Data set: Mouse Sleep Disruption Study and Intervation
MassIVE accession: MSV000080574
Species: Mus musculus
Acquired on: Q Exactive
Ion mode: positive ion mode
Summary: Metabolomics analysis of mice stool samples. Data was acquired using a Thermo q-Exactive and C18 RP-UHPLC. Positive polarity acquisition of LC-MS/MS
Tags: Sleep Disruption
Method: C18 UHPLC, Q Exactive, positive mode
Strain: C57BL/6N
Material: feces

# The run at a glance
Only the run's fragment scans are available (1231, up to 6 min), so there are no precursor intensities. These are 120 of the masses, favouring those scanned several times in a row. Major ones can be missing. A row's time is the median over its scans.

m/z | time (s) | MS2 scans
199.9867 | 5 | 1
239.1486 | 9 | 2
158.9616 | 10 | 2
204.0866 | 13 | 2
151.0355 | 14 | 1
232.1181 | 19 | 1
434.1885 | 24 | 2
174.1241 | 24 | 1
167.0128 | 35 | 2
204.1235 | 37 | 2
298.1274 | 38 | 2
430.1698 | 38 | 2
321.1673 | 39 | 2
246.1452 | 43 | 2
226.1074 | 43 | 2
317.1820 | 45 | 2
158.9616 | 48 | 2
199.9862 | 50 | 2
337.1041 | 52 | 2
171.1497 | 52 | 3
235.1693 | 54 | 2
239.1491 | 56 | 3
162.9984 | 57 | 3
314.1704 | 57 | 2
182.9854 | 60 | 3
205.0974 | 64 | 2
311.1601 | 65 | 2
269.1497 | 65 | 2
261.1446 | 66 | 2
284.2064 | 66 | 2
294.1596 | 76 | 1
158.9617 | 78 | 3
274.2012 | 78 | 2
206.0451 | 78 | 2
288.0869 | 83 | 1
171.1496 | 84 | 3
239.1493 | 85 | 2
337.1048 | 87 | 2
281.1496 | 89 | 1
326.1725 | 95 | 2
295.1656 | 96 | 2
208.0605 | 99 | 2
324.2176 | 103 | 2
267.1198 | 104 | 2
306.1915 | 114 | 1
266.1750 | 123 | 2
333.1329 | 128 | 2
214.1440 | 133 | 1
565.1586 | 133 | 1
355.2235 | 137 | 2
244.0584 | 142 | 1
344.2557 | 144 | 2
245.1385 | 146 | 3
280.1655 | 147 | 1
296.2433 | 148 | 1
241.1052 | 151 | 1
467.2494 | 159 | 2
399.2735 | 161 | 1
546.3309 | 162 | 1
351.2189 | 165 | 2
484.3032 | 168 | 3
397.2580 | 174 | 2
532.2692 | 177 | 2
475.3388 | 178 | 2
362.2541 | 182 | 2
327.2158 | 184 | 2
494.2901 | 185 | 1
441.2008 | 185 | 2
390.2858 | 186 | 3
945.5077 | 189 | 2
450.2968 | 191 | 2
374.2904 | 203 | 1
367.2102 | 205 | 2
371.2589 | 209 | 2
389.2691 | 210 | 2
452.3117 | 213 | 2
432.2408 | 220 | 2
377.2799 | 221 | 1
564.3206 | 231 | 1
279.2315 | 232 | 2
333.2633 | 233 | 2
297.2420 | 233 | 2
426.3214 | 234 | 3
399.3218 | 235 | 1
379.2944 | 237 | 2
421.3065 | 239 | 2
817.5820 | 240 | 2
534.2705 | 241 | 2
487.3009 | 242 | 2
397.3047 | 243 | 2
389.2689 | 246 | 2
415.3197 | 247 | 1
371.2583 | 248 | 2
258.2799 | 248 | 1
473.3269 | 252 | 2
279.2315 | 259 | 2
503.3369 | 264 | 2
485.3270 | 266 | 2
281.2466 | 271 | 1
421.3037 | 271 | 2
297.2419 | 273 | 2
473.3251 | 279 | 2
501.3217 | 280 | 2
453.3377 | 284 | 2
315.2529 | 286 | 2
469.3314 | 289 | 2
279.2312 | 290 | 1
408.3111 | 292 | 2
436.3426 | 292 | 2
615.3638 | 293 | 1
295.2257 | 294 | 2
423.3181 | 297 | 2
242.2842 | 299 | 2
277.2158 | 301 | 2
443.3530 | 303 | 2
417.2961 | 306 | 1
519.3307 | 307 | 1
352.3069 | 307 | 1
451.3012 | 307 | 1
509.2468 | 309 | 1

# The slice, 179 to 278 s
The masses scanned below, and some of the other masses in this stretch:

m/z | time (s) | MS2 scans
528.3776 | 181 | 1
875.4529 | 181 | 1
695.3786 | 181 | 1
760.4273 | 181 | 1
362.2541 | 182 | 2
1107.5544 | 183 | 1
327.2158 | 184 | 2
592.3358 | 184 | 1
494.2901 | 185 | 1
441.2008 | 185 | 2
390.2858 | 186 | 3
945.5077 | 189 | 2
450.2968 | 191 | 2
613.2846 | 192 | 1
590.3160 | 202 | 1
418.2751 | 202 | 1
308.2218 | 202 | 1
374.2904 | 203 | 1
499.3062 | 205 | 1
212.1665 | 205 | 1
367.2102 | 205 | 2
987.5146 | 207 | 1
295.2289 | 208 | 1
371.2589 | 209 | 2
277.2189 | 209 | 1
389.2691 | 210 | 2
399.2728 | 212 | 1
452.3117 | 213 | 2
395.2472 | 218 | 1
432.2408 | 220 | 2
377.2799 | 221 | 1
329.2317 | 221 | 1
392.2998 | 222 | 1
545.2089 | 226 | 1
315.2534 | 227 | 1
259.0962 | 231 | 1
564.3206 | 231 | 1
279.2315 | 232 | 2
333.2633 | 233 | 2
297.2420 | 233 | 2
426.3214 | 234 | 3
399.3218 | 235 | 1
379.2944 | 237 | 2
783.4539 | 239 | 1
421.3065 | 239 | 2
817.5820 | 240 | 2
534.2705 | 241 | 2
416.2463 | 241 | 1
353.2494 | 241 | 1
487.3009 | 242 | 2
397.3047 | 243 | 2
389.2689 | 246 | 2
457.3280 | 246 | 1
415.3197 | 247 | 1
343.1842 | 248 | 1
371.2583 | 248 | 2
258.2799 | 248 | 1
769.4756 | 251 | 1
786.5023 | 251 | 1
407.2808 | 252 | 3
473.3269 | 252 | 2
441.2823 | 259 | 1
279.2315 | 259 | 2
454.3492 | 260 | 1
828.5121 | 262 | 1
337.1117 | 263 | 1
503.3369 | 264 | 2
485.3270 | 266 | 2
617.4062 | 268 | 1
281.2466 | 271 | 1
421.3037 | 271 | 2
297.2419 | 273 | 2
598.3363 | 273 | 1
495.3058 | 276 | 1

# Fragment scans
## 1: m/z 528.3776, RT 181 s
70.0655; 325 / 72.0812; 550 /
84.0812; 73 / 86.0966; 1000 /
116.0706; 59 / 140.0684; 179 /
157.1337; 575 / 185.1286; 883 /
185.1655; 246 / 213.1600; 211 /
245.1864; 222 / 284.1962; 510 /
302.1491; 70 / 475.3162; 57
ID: C26H50N5O6+; most likely C26H49N5O6 as [M+H]+. No structure assigned.
Assigned peaks:
- 70.0655: C4H8N+
- 72.0812: C4H10N+
- 84.0812: C5H10N+
- 86.0966: C5H12N+
- 116.0706: C5H10NO2+
- 157.1337: C8H17N2O+
- 185.1286: C9H17N2O2+
- 185.1655: C10H21N2O+
- 213.1600: C11H21N2O2+
- 245.1864: C12H25N2O3+
- 284.1962: C14H26N3O3+

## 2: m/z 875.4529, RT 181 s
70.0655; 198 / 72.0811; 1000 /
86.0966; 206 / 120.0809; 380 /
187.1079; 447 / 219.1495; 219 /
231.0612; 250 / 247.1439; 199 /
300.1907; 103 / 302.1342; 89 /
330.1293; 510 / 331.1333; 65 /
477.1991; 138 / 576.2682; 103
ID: C41H63N8O13+; most likely C41H62N8O13 as [M+H]+. No structure assigned.
Assigned peaks:
- 70.0655: C4H8N+
- 72.0811: C4H10N+
- 86.0966: C5H12N+
- 120.0809: C8H10N+
- 187.1079: C8H15N2O3+
- 219.1495: C13H19N2O+
- 231.0612: C8H11N2O6+
- 247.1439: C14H19N2O2+
- 302.1342: C12H20N3O6+

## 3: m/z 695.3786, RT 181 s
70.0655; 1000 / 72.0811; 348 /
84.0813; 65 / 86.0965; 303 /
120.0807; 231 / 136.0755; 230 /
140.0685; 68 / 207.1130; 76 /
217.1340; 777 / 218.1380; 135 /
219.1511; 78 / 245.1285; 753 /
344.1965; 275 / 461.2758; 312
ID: C36H51N6O8+; most likely C36H50N6O8 as [M+H]+. No structure assigned. Likely class: Polypeptides.
Assigned peaks:
- 70.0655: C4H8N+
- 72.0811: C4H10N+
- 84.0813: C5H10N+
- 86.0965: C5H12N+
- 120.0807: C8H10N+
- 136.0755: C8H10NO+
- 207.1130: C11H15N2O2+
- 217.1340: C13H17N2O+
- 245.1285: C14H17N2O2+
- 344.1965: C19H26N3O3+
- 461.2758: C24H37N4O5+
Candidates for C36H50N6O8 [M+H]+, with the chance of each:
- CC(NC(=O)C(N)Cc1ccc(O)cc1)C(=O)N1CCCC1C(=O)NC(Cc1ccccc1)C(=O)NC(C(=O)NC(C(=O)O)C(C)C)C(C)C (in silico) 23%
- other 77%

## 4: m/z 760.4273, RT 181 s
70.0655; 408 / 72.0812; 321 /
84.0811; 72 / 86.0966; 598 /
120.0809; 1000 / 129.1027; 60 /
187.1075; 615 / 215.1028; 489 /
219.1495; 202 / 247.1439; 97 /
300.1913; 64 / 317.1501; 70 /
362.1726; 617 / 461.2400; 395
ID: C37H58N7O10+; most likely C37H57N7O10 as [M+H]+. No structure assigned. A better scan would help confirm this.
Assigned peaks:
- 70.0655: C4H8N+
- 72.0812: C4H10N+
- 84.0811: C5H10N+
- 86.0966: C5H12N+
- 120.0809: C8H10N+
- 129.1027: C6H13N2O+
- 187.1075: C8H15N2O3+
- 215.1028: C9H15N2O4+
- 219.1495: C13H19N2O+
- 247.1439: C14H19N2O2+
- 300.1913: C14H26N3O4+

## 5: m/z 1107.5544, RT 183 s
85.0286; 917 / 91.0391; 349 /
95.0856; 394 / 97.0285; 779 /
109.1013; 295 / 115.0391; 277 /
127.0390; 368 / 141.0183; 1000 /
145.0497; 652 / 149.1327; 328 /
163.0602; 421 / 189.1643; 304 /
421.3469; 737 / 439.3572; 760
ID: Tentatively CC1(C)CC2C3=CCC4C5(C)CCC(OC6OC(C(=O)O)C(O)C(O)C6OC6OC(CO)C(O)C(O)C6OC6OC(CO)C(O)C(O)C6O)C(C)(CO)C5CCC4(C)C3(C)CCC2(C)C(OC2OCC(O)C(O)C2O)C1O or a related isomer (C53H86O24, [M+H]+).
Assigned peaks:
- 85.0286: C4H5O2+
- 91.0391: C3H7O3+
- 95.0856: C7H11+
- 97.0285: C5H5O2+
- 109.1013: C8H13+
- 115.0391: C5H7O3+
- 127.0390: C6H7O3+
- 141.0183: C6H5O4+
- 145.0497: C6H9O4+
- 149.1327: C11H17+
- 163.0602: C6H11O5+
- 189.1643: C14H21+
- 421.3469: C30H45O+
- 439.3572: C30H47O2+

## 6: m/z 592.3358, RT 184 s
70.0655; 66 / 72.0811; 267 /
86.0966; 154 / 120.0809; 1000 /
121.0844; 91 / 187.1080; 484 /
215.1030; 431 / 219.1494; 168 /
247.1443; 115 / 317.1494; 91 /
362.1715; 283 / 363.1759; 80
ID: C29H46N5O8+; most likely C29H45N5O8 as [M+H]+. No structure assigned.
Assigned peaks:
- 70.0655: C4H8N+
- 72.0811: C4H10N+
- 86.0966: C5H12N+
- 120.0809: C8H10N+
- 187.1080: C8H15N2O3+
- 215.1030: C9H15N2O4+
- 219.1494: C13H19N2O+
- 247.1443: C14H19N2O2+
- 317.1494: C17H21N2O4+
- 362.1715: C18H24N3O5+
Candidates for C29H45N5O8 [M+H]+, with the chance of each:
- CCC(C)C(NC(=O)C(NC(=O)C(Cc1ccccc1)NC(=O)C(NC(=O)C(N)CC(=O)O)C(C)C)C(C)C)C(=O)O (in silico) 5%
- CC(C)CC(NC(=O)C(NC(=O)C(Cc1ccccc1)NC(=O)C(NC(=O)C(N)CC(=O)O)C(C)C)C(C)C)C(=O)O (in silico) 5%
- other 90%

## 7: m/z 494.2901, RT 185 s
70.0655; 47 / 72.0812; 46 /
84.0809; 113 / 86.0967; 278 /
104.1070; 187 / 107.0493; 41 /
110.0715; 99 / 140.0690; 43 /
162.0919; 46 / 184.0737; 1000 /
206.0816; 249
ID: Composition C23H45NO8P+; not identified further.
Assigned peaks:
- 70.0655: C4H8N+
- 72.0812: C4H10N+
- 84.0809: C5H10N+
- 86.0967: C5H12N+
- 104.1070: C5H14NO+
- 107.0493: C7H7O+
- 162.0919: C10H12NO+
- 184.0737: C5H15NO4P+
- 206.0816: C11H12NO3+

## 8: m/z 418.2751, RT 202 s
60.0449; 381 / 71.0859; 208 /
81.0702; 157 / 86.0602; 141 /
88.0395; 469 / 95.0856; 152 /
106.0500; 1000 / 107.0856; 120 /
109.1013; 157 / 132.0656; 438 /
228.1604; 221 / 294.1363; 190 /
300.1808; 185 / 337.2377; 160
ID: Small ions: 132.0656 C5H10NO3+, 109.1013 C8H13+, 107.0856 C8H11+, 106.0500 C3H8NO3+, 95.0856 C7H11+, 88.0395 C3H6NO2+, 86.0602 C4H8NO+, 81.0702 C6H9+, 71.0859 C5H11+, 60.0449 C2H6NO+. Formula: undetermined. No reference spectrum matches.

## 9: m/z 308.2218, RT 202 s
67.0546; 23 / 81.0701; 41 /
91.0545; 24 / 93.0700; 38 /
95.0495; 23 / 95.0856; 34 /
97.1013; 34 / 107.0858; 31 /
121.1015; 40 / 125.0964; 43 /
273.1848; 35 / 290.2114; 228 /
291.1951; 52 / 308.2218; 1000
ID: Composition C18H30NO3+; not identified further.
Assigned peaks:
- 67.0546: C5H7+
- 81.0701: C6H9+
- 91.0545: C7H7+
- 93.0700: C7H9+
- 95.0495: C6H7O+
- 95.0856: C7H11+
- 97.1013: C7H13+
- 107.0858: C8H11+
- 121.1015: C9H13+
- 125.0964: C8H13O+
- 273.1848: C18H25O2+ (H2O + NH3 lost)
- 290.2114: C18H28NO2+ (H2O lost)
- 291.1951: C18H27O3+ (NH3 lost)
- 308.2218: C18H30NO3+ (precursor)

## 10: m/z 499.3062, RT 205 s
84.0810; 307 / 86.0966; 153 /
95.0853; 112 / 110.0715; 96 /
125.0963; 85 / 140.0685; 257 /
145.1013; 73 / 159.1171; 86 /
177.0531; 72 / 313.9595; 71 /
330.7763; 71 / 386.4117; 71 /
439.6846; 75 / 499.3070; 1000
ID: Small ions: 159.1171 C12H15+, 145.1013 C11H13+, 95.0853 C7H11+, 86.0966 C5H12N+, 84.0810 C5H10N+. Commonly read as 86.0966 (leucine or isoleucine immonium), 84.0810 (lysine or pipecolate immonium), though other structures fit. Formula: undetermined. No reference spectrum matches.

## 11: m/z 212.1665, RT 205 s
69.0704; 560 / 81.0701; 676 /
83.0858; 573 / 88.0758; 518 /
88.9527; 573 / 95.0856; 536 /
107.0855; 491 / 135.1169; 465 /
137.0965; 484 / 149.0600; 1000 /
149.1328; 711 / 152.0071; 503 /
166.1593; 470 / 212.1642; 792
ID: Small ions: 166.1593 C11H20N+, 149.1328 C11H17+, 137.0965 C9H13O+, 88.0758 C4H10NO+, 83.0858 C6H11+, 81.0701 C6H9+, 69.0704 C5H9+. Formula: undetermined. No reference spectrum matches.

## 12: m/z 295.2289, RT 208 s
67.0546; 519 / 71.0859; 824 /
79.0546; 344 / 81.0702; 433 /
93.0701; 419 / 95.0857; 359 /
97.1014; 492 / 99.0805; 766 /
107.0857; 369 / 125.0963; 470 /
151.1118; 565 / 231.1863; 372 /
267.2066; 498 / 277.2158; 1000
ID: Small ions: 107.0857 C8H11+, 97.1014 C7H13+, 95.0857 C7H11+, 93.0701 C7H9+, 81.0702 C6H9+, 79.0546 C6H7+, 71.0859 C5H11+, 67.0546 C5H7+. Formula: undetermined. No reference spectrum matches.

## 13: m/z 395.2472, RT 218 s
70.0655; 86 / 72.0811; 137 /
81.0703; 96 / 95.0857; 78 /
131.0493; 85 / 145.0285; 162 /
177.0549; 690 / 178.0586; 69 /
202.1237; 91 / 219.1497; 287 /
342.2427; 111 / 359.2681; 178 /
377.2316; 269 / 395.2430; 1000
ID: Small ions: 95.0857 C7H11+, 81.0703 C6H9+, 72.0811 C4H10N+, 70.0655 C4H8N+. Formula: undetermined. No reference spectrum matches.

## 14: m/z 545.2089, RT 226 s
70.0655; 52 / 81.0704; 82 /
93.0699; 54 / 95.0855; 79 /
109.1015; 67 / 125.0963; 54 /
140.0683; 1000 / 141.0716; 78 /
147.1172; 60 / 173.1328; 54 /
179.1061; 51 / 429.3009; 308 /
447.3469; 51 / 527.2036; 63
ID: Small ions: 173.1328 C13H17+, 147.1172 C11H15+, 109.1015 C8H13+, 95.0855 C7H11+, 93.0699 C7H9+, 81.0704 C6H9+, 70.0655 C4H8N+. Formula: undetermined. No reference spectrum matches.

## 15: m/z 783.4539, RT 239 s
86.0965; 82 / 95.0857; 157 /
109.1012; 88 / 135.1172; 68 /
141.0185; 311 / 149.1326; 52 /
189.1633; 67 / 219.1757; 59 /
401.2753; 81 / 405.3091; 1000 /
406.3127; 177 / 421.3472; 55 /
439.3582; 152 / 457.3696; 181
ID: Ion formula probably C41H67O14+. A better scan would help confirm this. Some main peaks are unassigned, so the spectrum may be mixed.

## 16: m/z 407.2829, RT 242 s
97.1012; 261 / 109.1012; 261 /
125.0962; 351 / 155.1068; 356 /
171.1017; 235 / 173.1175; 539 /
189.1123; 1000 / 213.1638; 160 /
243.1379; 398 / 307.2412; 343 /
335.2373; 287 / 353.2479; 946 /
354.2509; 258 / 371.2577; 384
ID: Small ions: 109.1012 C8H13+, 97.1012 C7H13+. Formula: undetermined. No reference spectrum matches.

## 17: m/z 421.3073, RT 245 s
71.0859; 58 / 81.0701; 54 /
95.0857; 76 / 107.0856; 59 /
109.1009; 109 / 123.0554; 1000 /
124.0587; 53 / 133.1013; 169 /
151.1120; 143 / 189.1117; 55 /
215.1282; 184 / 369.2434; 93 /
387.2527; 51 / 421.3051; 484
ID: Ion formula probably C24H41N2O4+.
Assigned peaks:
- 71.0859: C5H11+
- 81.0701: C6H9+
- 95.0857: C7H11+
- 107.0856: C8H11+
- 109.1009: C8H13+
- 123.0554: C6H7N2O+
- 133.1013: C10H13+
- 151.1120: C10H15O+
- 189.1117: C9H17O4+
- 215.1282: C11H19O4+
- 421.3051: C24H41N2O4+ (precursor)

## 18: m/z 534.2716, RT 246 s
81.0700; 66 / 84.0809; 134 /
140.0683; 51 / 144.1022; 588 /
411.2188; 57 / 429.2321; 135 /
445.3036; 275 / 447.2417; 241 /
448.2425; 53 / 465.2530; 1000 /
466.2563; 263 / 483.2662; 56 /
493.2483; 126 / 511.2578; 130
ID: Small ions: 84.0809 C5H10N+, 81.0700 C6H9+. Formula: undetermined. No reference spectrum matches.

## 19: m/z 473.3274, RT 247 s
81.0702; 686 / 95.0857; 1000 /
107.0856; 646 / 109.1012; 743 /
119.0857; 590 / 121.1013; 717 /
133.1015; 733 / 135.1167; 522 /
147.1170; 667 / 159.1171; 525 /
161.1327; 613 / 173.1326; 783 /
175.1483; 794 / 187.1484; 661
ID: C29H45O5+; most likely C29H44O5 as [M+H]+. No structure assigned.
Assigned peaks:
- 81.0702: C6H9+
- 95.0857: C7H11+
- 107.0856: C8H11+
- 109.1012: C8H13+
- 119.0857: C9H11+
- 121.1013: C9H13+
- 133.1015: C10H13+
- 135.1167: C10H15+
- 147.1170: C11H15+
- 159.1171: C12H15+
- 161.1327: C12H17+
- 173.1326: C13H17+
- 175.1483: C13H19+
- 187.1484: C14H19+

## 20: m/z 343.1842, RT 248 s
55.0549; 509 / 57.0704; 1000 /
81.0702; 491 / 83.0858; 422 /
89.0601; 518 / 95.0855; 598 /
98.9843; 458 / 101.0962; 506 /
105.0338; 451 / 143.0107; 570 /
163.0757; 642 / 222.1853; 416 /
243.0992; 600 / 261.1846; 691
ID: Small ions: 95.0855 C7H11+, 89.0601 C4H9O2+, 83.0858 C6H11+, 81.0702 C6H9+, 57.0704 C4H9+, 55.0549 C4H7+. Commonly read as 89.0601 (polyethylene glycol unit), though other structures fit. Formula: undetermined. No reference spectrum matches.

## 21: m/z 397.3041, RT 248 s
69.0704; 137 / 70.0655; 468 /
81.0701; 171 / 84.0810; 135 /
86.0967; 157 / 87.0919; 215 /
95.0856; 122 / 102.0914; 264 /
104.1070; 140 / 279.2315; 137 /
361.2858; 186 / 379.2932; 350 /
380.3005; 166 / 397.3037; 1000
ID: Precursor loses H2O to 379.2932. Small ions: 104.1070 C5H14NO+, 95.0856 C7H11+, 87.0919 C4H11N2+, 86.0967 C5H12N+, 84.0810 C5H10N+, 81.0701 C6H9+, 70.0655 C4H8N+, 69.0704 C5H9+. Commonly read as 104.1070 (choline), 86.0967 (leucine or isoleucine immonium), 84.0810 (lysine or pipecolate immonium), though other structures fit. Formula: undetermined. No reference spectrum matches.

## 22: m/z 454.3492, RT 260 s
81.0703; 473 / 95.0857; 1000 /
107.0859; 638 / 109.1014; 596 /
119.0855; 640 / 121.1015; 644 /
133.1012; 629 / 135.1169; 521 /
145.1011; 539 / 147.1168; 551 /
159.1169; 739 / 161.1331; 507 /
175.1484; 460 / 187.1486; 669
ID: Ion formula probably C26H48NO5+.
Assigned peaks:
- 81.0703: C6H9+
- 95.0857: C7H11+
- 107.0859: C8H11+
- 109.1014: C8H13+
- 119.0855: C9H11+
- 121.1015: C9H13+
- 133.1012: C10H13+
- 135.1169: C10H15+
- 145.1011: C11H13+
- 147.1168: C11H15+
- 159.1169: C12H15+
- 161.1331: C12H17+
- 175.1484: C13H19+
- 187.1486: C14H19+
Candidates for C26H44O5 [M+NH4]+, with the chance of each:
- CCC1C(O)C2C3CCC(C(C)CCC(=O)O)C3(C)CC(O)C2C2(C)CCC(O)CC12 9%
- CCOC(=O)CCC(C)C1CCC2C3C(O)C(O)C4CC(O)CCC4(C)C3CCC12C 7%
- other 84%

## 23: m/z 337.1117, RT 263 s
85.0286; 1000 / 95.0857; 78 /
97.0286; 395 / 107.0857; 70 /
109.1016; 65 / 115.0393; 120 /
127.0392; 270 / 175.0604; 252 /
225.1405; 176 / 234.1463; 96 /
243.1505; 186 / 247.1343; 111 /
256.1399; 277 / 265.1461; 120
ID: Small ions: 115.0393 C5H7O3+, 109.1016 C8H13+, 107.0857 C8H11+, 95.0857 C7H11+, 85.0286 C4H5O2+. Formula: undetermined. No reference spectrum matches.

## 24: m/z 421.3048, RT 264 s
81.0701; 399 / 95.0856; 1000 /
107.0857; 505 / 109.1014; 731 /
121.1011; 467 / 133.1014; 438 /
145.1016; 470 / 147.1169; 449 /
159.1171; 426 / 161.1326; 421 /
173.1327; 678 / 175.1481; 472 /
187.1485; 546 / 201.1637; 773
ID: Ion formula probably C24H41N2O4+. A better scan would help confirm this.
Assigned peaks:
- 81.0701: C6H9+
- 95.0856: C7H11+
- 107.0857: C8H11+
- 109.1014: C8H13+
- 121.1011: C9H13+
- 133.1014: C10H13+
- 145.1016: C11H13+
- 147.1169: C11H15+
- 159.1171: C12H15+
- 161.1326: C12H17+
- 173.1327: C13H17+
- 175.1481: C13H19+
- 187.1485: C14H19+
- 201.1637: C15H21+

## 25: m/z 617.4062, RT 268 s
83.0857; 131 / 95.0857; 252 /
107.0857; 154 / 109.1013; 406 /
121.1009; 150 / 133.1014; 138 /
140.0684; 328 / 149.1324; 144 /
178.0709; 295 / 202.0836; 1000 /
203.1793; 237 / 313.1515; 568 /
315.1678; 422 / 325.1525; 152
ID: Composition C36H57O8+; not identified further. A better scan would help confirm this.
Assigned peaks:
- 83.0857: C6H11+
- 95.0857: C7H11+
- 107.0857: C8H11+
- 109.1013: C8H13+
- 121.1009: C9H13+
- 133.1014: C10H13+
- 149.1324: C11H17+
- 203.1793: C15H23+
Candidates for C36H58O9 [M+H-H2O]+, with the chance of each:
- soyasapogenol B 3-O-beta-glucuronide, CC1(C)CC(O)C2(C)CCC3(C)C(=CCC4C5(C)CCC(OC6OC(C(=O)O)C(O)C(O)C6O)C(C)(CO)C5CCC43C)C2C1 20%
- other 80%

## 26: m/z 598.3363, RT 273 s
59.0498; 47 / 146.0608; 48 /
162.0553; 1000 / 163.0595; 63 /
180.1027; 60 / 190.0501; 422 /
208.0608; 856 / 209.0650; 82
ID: Tentative formulas, best first: C27H53NO11P+, score 0.45; C32H49NNaO8+, score 0.31; C34H48NO8+, score 0.23. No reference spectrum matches.

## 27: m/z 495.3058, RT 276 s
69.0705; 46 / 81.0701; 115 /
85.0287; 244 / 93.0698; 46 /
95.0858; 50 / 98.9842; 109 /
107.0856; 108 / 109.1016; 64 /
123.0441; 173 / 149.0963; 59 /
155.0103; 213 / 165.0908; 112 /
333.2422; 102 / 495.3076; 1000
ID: C29H44NaO5+; most likely C29H44O5 as [M+Na]+. No structure assigned. This ion alone may not settle the call.
Assigned peaks:
- 69.0705: C5H9+
- 81.0701: C6H9+
- 85.0287: C4H5O2+
- 93.0698: C7H9+
- 95.0858: C7H11+
- 107.0856: C8H11+
- 109.1016: C8H13+
- 123.0441: C7H7O2+
- 149.0963: C10H13O+
- 165.0908: C10H13O2+
- 495.3076: C29H44NaO5+ (precursor)

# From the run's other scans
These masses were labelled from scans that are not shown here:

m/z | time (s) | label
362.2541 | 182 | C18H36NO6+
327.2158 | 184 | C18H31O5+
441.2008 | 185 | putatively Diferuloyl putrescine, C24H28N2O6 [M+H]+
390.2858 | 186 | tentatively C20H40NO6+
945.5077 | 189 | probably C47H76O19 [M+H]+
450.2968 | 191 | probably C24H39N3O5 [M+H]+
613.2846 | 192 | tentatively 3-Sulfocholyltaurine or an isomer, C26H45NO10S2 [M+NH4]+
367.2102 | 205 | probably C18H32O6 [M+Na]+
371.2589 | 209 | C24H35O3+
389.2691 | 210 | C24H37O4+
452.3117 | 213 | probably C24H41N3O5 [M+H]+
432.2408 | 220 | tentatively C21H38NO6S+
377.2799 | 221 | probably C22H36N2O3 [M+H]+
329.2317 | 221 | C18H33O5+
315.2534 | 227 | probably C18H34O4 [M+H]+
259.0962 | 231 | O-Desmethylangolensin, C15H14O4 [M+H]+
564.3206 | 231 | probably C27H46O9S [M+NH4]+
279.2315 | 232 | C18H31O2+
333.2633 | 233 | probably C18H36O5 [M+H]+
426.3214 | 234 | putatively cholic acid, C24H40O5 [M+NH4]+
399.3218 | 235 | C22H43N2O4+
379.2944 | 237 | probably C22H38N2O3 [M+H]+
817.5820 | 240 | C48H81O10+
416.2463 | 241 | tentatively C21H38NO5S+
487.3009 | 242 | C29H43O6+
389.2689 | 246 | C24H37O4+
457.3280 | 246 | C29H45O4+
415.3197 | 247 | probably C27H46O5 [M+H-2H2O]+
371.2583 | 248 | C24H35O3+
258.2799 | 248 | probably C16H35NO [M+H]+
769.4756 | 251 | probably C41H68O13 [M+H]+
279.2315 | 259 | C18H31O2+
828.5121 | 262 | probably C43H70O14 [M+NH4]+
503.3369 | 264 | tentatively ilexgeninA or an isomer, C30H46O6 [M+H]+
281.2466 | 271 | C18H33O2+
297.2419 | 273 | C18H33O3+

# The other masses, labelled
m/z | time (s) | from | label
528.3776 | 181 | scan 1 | probably C26H49N5O6 [M+H]+
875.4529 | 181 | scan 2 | probably C41H62N8O13 [M+H]+
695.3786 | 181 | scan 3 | probably C36H50N6O8 [M+H]+
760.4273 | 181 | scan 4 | probably C37H57N7O10 [M+H]+
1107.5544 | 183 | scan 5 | tentatively CC1(C)CC2C3=CCC4C5(C)CCC(OC6OC(C(=O)O)C(O)C(O)C6OC6OC(CO)C(O)C(O)C6OC6OC(CO)C(O)C(O)C6O)C(C)(CO)C5CCC4(C)C3(C)CCC2(C)C(OC2OCC(O)C(O)C2O)C1O or an isomer, C53H86O24 [M+H]+
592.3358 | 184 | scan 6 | probably C29H45N5O8 [M+H]+
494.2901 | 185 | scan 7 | C23H45NO8P+
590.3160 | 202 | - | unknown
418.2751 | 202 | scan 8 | unknown
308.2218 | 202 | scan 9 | C18H30NO3+
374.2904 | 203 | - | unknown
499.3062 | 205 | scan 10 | unknown
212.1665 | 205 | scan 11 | unknown
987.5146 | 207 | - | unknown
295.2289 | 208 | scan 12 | unknown
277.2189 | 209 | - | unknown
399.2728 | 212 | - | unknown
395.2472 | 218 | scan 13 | unknown
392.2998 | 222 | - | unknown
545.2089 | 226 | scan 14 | unknown
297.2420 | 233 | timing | probably [M+H-2H2O]+ of the molecule that gives 333.2633 (C18H36O5)
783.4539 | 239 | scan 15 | tentatively C41H67O14+ (the spectrum may be mixed)
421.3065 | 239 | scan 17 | tentatively C24H41N2O4+
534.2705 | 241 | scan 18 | unknown
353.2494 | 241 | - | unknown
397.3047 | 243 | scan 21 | unknown
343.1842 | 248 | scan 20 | unknown
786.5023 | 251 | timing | probably [M+NH4]+ of the molecule that gives 769.4756 (C41H68O13)
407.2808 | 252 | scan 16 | unknown
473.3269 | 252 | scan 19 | probably C29H44O5 [M+H]+
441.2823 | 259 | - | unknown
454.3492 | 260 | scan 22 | tentatively C26H48NO5+
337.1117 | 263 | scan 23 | unknown
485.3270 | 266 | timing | probably [M+H-H2O]+ of the molecule that gives 503.3369 (tentatively ilexgeninA or an isomer)
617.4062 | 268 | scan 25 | probably C36H57O8+
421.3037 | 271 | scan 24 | tentatively C24H41N2O4+
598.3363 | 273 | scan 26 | unknown
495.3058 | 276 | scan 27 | probably C29H44O5 [M+Na]+

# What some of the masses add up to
- At 233 s, 2 masses probably come from one molecule, C18H36O5: 333.2633 [M+H]+ and 297.2420 [M+H-2H2O]+.
- At 251 s, 2 masses probably come from one molecule, C41H68O13: 769.4756 [M+H]+ and 786.5023 [M+NH4]+.
- At 264 s, 2 masses probably come from one molecule, tentatively ilexgeninA or an isomer (C30H46O6): 503.3369 [M+H]+ and 485.3270 [M+H-H2O]+.